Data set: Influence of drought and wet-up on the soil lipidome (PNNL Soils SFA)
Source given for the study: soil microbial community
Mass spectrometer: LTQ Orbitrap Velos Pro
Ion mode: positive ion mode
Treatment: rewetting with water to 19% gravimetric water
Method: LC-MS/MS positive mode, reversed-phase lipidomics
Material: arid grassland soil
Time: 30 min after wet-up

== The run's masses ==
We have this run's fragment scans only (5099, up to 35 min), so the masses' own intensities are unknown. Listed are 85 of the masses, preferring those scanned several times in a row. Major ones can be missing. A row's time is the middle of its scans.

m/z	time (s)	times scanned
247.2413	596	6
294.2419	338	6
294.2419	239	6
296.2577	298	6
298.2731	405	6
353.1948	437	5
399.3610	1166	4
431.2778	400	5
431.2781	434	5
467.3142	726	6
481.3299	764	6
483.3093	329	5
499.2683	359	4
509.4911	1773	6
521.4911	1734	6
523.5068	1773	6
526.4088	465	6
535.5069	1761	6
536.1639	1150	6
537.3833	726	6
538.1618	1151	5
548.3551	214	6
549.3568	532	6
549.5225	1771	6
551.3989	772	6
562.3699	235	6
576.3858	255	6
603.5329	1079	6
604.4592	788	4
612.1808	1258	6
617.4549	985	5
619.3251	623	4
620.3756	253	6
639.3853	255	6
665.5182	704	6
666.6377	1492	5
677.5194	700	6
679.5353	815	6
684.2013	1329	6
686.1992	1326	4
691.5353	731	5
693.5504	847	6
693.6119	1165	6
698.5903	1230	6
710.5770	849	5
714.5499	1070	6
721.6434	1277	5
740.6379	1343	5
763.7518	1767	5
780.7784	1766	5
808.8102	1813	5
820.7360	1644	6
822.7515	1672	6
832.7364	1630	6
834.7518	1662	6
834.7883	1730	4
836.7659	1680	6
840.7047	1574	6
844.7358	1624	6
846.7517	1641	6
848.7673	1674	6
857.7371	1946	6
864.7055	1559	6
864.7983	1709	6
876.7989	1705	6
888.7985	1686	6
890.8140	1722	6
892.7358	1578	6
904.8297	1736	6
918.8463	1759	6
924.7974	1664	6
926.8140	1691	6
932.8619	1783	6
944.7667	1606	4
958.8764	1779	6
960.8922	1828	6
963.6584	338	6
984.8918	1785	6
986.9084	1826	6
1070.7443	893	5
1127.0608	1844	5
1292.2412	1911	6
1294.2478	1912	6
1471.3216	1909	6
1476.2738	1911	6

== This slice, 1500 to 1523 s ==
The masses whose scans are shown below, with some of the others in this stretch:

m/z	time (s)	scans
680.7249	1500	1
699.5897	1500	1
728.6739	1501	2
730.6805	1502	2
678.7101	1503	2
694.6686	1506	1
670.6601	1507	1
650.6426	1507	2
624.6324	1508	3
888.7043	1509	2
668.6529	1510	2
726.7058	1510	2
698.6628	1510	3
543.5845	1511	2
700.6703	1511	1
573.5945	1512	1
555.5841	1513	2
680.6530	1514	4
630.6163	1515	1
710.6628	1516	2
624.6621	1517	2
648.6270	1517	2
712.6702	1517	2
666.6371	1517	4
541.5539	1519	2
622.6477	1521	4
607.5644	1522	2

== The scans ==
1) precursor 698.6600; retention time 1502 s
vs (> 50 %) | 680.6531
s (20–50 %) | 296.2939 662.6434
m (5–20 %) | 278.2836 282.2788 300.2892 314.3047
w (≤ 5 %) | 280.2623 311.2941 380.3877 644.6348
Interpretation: A weak lead: Cer 43:0;O4, C43H87NO5, [M+H]+. Confidence 0.68.
Fragment ions:
  278.2836 C19H36N+
  280.2623 C18H34NO+
  282.2788 C18H36NO+
  296.2939 C19H38NO+
  300.2892 C18H38NO2+
  311.2941 C20H39O2+
  314.3047 C19H40NO2+
  380.3877 C25H50NO+
  644.6348 C43H82NO2+ (3 H2O lost)
  662.6434 C43H84NO3+ (2 H2O lost)
  680.6531 C43H86NO4+ (H2O lost)

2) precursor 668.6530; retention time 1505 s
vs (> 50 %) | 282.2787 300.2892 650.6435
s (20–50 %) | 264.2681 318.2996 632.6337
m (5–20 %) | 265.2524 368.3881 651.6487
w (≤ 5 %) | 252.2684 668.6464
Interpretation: Likely the lipid Cer 42:0;O3 (C42H85NO4, [M+H]+). Confidence 0.72.
Fragment ions:
  252.2684 C17H34N+
  264.2681 C18H34N+
  265.2524 C18H33O+
  282.2787 C18H36NO+
  300.2892 C18H38NO2+
  318.2996 C18H40NO3+
  368.3881 C24H50NO+
  632.6337 C42H82NO2+ (2 H2O lost)
  650.6435 C42H84NO3+ (H2O lost)
  668.6464 C42H86NO4+ precursor

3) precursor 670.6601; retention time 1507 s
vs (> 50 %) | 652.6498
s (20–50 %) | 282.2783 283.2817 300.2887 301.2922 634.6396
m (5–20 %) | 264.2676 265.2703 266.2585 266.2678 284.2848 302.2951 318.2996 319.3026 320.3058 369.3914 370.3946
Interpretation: Composition C42H86NO4+; not identified further. The selected precursor is its M+2 isotope peak.

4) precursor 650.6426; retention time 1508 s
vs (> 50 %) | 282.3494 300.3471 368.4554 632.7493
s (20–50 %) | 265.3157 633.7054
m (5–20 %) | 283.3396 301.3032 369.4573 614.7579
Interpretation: Comes out with scan 2, and together they fit one molecule, C42H85NO4, as [M+H]+ there and [M+H-H2O]+ here. That would make the ion C42H84NO3+.

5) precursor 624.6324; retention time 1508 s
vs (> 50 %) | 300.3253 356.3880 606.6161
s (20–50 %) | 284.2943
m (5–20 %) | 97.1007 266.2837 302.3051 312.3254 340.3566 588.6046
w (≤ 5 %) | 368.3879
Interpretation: Reads as inorganic or metal-containing ion. A better scan would help confirm this. Confidence 0.73.

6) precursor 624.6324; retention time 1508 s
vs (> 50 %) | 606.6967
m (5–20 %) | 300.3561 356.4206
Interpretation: Reads as inorganic or metal-containing ion. A better scan would help confirm this. Confidence 0.73.

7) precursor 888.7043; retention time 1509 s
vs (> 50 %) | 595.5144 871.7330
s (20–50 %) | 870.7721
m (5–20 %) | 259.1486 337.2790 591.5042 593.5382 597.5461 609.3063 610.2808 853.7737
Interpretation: Ion formula probably C57H94NO6+.

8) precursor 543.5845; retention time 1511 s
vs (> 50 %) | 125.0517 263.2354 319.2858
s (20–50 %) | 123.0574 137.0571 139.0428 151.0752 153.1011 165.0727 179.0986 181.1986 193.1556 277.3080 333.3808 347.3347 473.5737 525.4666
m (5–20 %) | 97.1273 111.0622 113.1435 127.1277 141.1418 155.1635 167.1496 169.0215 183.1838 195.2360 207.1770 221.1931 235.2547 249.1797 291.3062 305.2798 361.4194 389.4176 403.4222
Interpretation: Ion formula probably C39H75+. A better scan would help confirm this. Much of the strong signal is not assigned to this ion.

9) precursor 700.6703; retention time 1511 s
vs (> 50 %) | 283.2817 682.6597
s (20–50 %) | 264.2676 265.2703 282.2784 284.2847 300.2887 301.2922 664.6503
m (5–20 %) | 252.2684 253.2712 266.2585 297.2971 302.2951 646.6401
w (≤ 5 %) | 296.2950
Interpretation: Composition C43H88NO5+; not identified further. The selected precursor is its M+2 isotope peak.

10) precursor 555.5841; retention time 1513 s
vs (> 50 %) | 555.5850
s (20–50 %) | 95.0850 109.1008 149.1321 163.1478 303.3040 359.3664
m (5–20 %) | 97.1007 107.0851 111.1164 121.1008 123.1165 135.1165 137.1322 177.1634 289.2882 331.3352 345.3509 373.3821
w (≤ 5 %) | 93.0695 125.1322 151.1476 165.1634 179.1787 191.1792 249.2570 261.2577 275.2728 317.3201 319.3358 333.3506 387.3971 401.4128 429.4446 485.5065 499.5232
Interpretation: Composition C40H75+; not identified further. Confidence 0.93.
Fragment ions:
  93.0695 C7H9+
  95.0850 C7H11+
  97.1007 C7H13+
  107.0851 C8H11+
  109.1008 C8H13+
  111.1164 C8H15+
  121.1008 C9H13+
  123.1165 C9H15+
  125.1322 C9H17+
  135.1165 C10H15+
  137.1322 C10H17+
  149.1321 C11H17+
  151.1476 C11H19+
  163.1478 C12H19+
  165.1634 C12H21+
  177.1634 C13H21+
  179.1787 C13H23+
  191.1792 C14H23+
  249.2570 C18H33+
  261.2577 C19H33+
  275.2728 C20H35+
  289.2882 C21H37+
  303.3040 C22H39+
  317.3201 C23H41+
  319.3358 C23H43+
  331.3352 C24H43+
  333.3506 C24H45+
  345.3509 C25H45+
  359.3664 C26H47+ (C14H28 lost)
  373.3821 C27H49+ (C13H26 lost)
  387.3971 C28H51+ (C12H24 lost)
  401.4128 C29H53+ (C11H22 lost)
  429.4446 C31H57+ (C9H18 lost)
  485.5065 C35H65+ (C5H10 lost)
  499.5232 C36H67+ (C4H8 lost)
  555.5850 C40H75+ precursor

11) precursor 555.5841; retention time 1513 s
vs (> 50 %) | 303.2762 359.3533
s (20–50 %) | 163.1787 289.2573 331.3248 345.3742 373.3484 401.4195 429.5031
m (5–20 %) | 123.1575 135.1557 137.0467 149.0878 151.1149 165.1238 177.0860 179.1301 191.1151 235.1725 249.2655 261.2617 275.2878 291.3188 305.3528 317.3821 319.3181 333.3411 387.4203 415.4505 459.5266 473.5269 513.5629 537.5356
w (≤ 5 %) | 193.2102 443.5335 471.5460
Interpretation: Composition C40H75+; not identified further. A better scan would help confirm this. Much of the strong signal is not assigned to this ion.

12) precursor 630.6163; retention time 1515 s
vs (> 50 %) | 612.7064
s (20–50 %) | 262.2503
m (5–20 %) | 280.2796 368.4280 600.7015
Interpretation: Ion formula probably C42H80NO2+. A better scan would help confirm this. Much of the strong signal is not assigned to this ion.

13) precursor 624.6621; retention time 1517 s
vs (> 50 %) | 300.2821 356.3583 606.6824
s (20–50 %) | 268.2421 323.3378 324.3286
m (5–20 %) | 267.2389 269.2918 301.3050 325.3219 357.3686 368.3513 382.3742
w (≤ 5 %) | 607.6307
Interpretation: Ion formula probably C41H86NO2+. A better scan would help confirm this.

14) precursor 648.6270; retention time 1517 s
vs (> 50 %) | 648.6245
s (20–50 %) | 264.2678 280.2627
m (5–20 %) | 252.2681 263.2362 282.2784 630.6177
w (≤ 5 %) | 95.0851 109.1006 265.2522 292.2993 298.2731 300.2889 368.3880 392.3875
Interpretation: [M+H]+ of Cer 18:1;O2/24:1, C42H81NO3 (rule-based lipid annotation).
Fragment ions:
  95.0851 C7H11+
  109.1006 C8H13+
  252.2681 C17H34N+
  263.2362 C18H31O+
  264.2678 C18H34N+
  265.2522 C18H33O+
  280.2627 C18H34NO+
  282.2784 C18H36NO+
  292.2993 C20H38N+
  298.2731 C18H36NO2+
  300.2889 C18H38NO2+
  368.3880 C24H50NO+
  392.3875 C26H50NO+
  630.6177 C42H80NO2+ (H2O lost)
  648.6245 C42H82NO3+ precursor

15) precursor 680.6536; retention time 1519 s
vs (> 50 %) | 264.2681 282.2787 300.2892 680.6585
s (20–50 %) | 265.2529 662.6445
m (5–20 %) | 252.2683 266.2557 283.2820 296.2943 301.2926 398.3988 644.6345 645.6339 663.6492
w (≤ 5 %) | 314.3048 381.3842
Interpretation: This mass peaks at the same time as that of scan 1, and the two masses fit one molecule, C43H87NO5, as [M+H]+ there and [M+H-H2O]+ here. That would make the ion C43H86NO4+.
Fragment ions:
  252.2683 C17H34N+
  264.2681 C18H34N+
  265.2529 C18H33O+
  282.2787 C18H36NO+
  296.2943 C19H38NO+
  300.2892 C18H38NO2+
  314.3048 C19H40NO2+
  398.3988 C25H52NO2+
  644.6345 C43H82NO2+ (2 H2O lost)
  662.6445 C43H84NO3+ (H2O lost)
  680.6585 C43H86NO4+ precursor

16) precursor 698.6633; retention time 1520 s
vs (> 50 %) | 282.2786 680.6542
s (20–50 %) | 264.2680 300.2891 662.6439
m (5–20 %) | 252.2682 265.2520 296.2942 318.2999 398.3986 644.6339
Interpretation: C43H88NO5+; most likely C43H87NO5 as [M+H]+. No structure assigned. Confidence 0.99.
Fragment ions:
  252.2682 C17H34N+
  264.2680 C18H34N+
  265.2520 C18H33O+
  282.2786 C18H36NO+
  296.2942 C19H38NO+
  300.2891 C18H38NO2+
  318.2999 C18H40NO3+
  398.3986 C25H52NO2+
  644.6339 C43H82NO2+ (3 H2O lost)
  662.6439 C43H84NO3+ (2 H2O lost)
  680.6542 C43H86NO4+ (H2O lost)

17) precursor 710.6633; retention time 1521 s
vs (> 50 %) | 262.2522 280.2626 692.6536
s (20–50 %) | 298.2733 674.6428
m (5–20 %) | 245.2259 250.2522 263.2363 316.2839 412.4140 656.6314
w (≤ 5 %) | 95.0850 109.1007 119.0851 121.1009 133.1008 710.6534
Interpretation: C44H88NO5+; most likely C44H87NO5 as [M+H]+. No structure assigned. Confidence 0.98. Likely class: Sphingolipids.
Fragment ions:
  95.0850 C7H11+
  109.1007 C8H13+
  119.0851 C9H11+
  121.1009 C9H13+
  133.1008 C10H13+
  245.2259 C18H29+
  250.2522 C17H32N+
  262.2522 C18H32N+
  263.2363 C18H31O+
  280.2626 C18H34NO+
  298.2733 C18H36NO2+
  316.2839 C18H38NO3+
  412.4140 C26H54NO2+
  656.6314 C44H82NO2+ (3 H2O lost)
  674.6428 C44H84NO3+ (2 H2O lost)
  692.6536 C44H86NO4+ (H2O lost)

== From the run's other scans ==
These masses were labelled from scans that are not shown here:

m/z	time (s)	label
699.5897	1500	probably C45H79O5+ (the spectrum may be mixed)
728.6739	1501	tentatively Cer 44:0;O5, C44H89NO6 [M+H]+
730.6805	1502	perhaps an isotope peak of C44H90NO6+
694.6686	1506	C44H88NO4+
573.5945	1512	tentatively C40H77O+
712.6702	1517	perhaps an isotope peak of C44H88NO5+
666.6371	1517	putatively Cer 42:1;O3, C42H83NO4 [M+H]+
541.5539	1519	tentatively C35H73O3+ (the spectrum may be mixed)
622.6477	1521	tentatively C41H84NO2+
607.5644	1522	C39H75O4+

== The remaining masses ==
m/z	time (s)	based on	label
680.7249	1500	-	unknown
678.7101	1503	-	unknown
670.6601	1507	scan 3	perhaps an isotope peak of C42H86NO4+
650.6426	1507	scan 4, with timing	probably [M+H-H2O]+ of the molecule that gives 668.6529 (likely Cer 42:0;O3)
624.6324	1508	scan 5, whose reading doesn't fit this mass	unknown
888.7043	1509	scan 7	tentatively C57H94NO6+
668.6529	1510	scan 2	likely Cer 42:0;O3, C42H85NO4 [M+H]+
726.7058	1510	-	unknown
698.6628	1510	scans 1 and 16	tentatively Cer 43:0;O4, C43H87NO5 [M+H]+
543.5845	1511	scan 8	tentatively C39H75+ (the spectrum may be mixed)
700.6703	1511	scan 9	perhaps an isotope peak of C43H88NO5+
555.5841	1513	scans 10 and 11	C40H75+
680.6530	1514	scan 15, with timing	probably [M+H-H2O]+ of the molecule that gives 698.6628 (tentatively Cer 43:0;O4)
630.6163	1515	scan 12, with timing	probably [M+H-H2O]+ of the molecule that gives 648.6270 (Cer 18:1;O2/24:1)
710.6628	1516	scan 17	probably C44H87NO5 [M+H]+
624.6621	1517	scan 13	tentatively C41H86NO2+
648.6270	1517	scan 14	Cer 18:1;O2/24:1, C42H81NO3 [M+H]+

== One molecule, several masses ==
- At 1510 s, 2 masses probably come from one molecule, likely Cer 42:0;O3 (C42H85NO4): 668.6529 [M+H]+ and 650.6426 [M+H-H2O]+.
- At 1510 s, 2 masses probably come from one molecule, tentatively Cer 43:0;O4 (C43H87NO5): 698.6628 [M+H]+ and 680.6530 [M+H-H2O]+.
- At 1517 s, 2 masses probably come from one molecule, Cer 18:1;O2/24:1 (C42H81NO3): 648.6270 [M+H]+ and 630.6163 [M+H-H2O]+.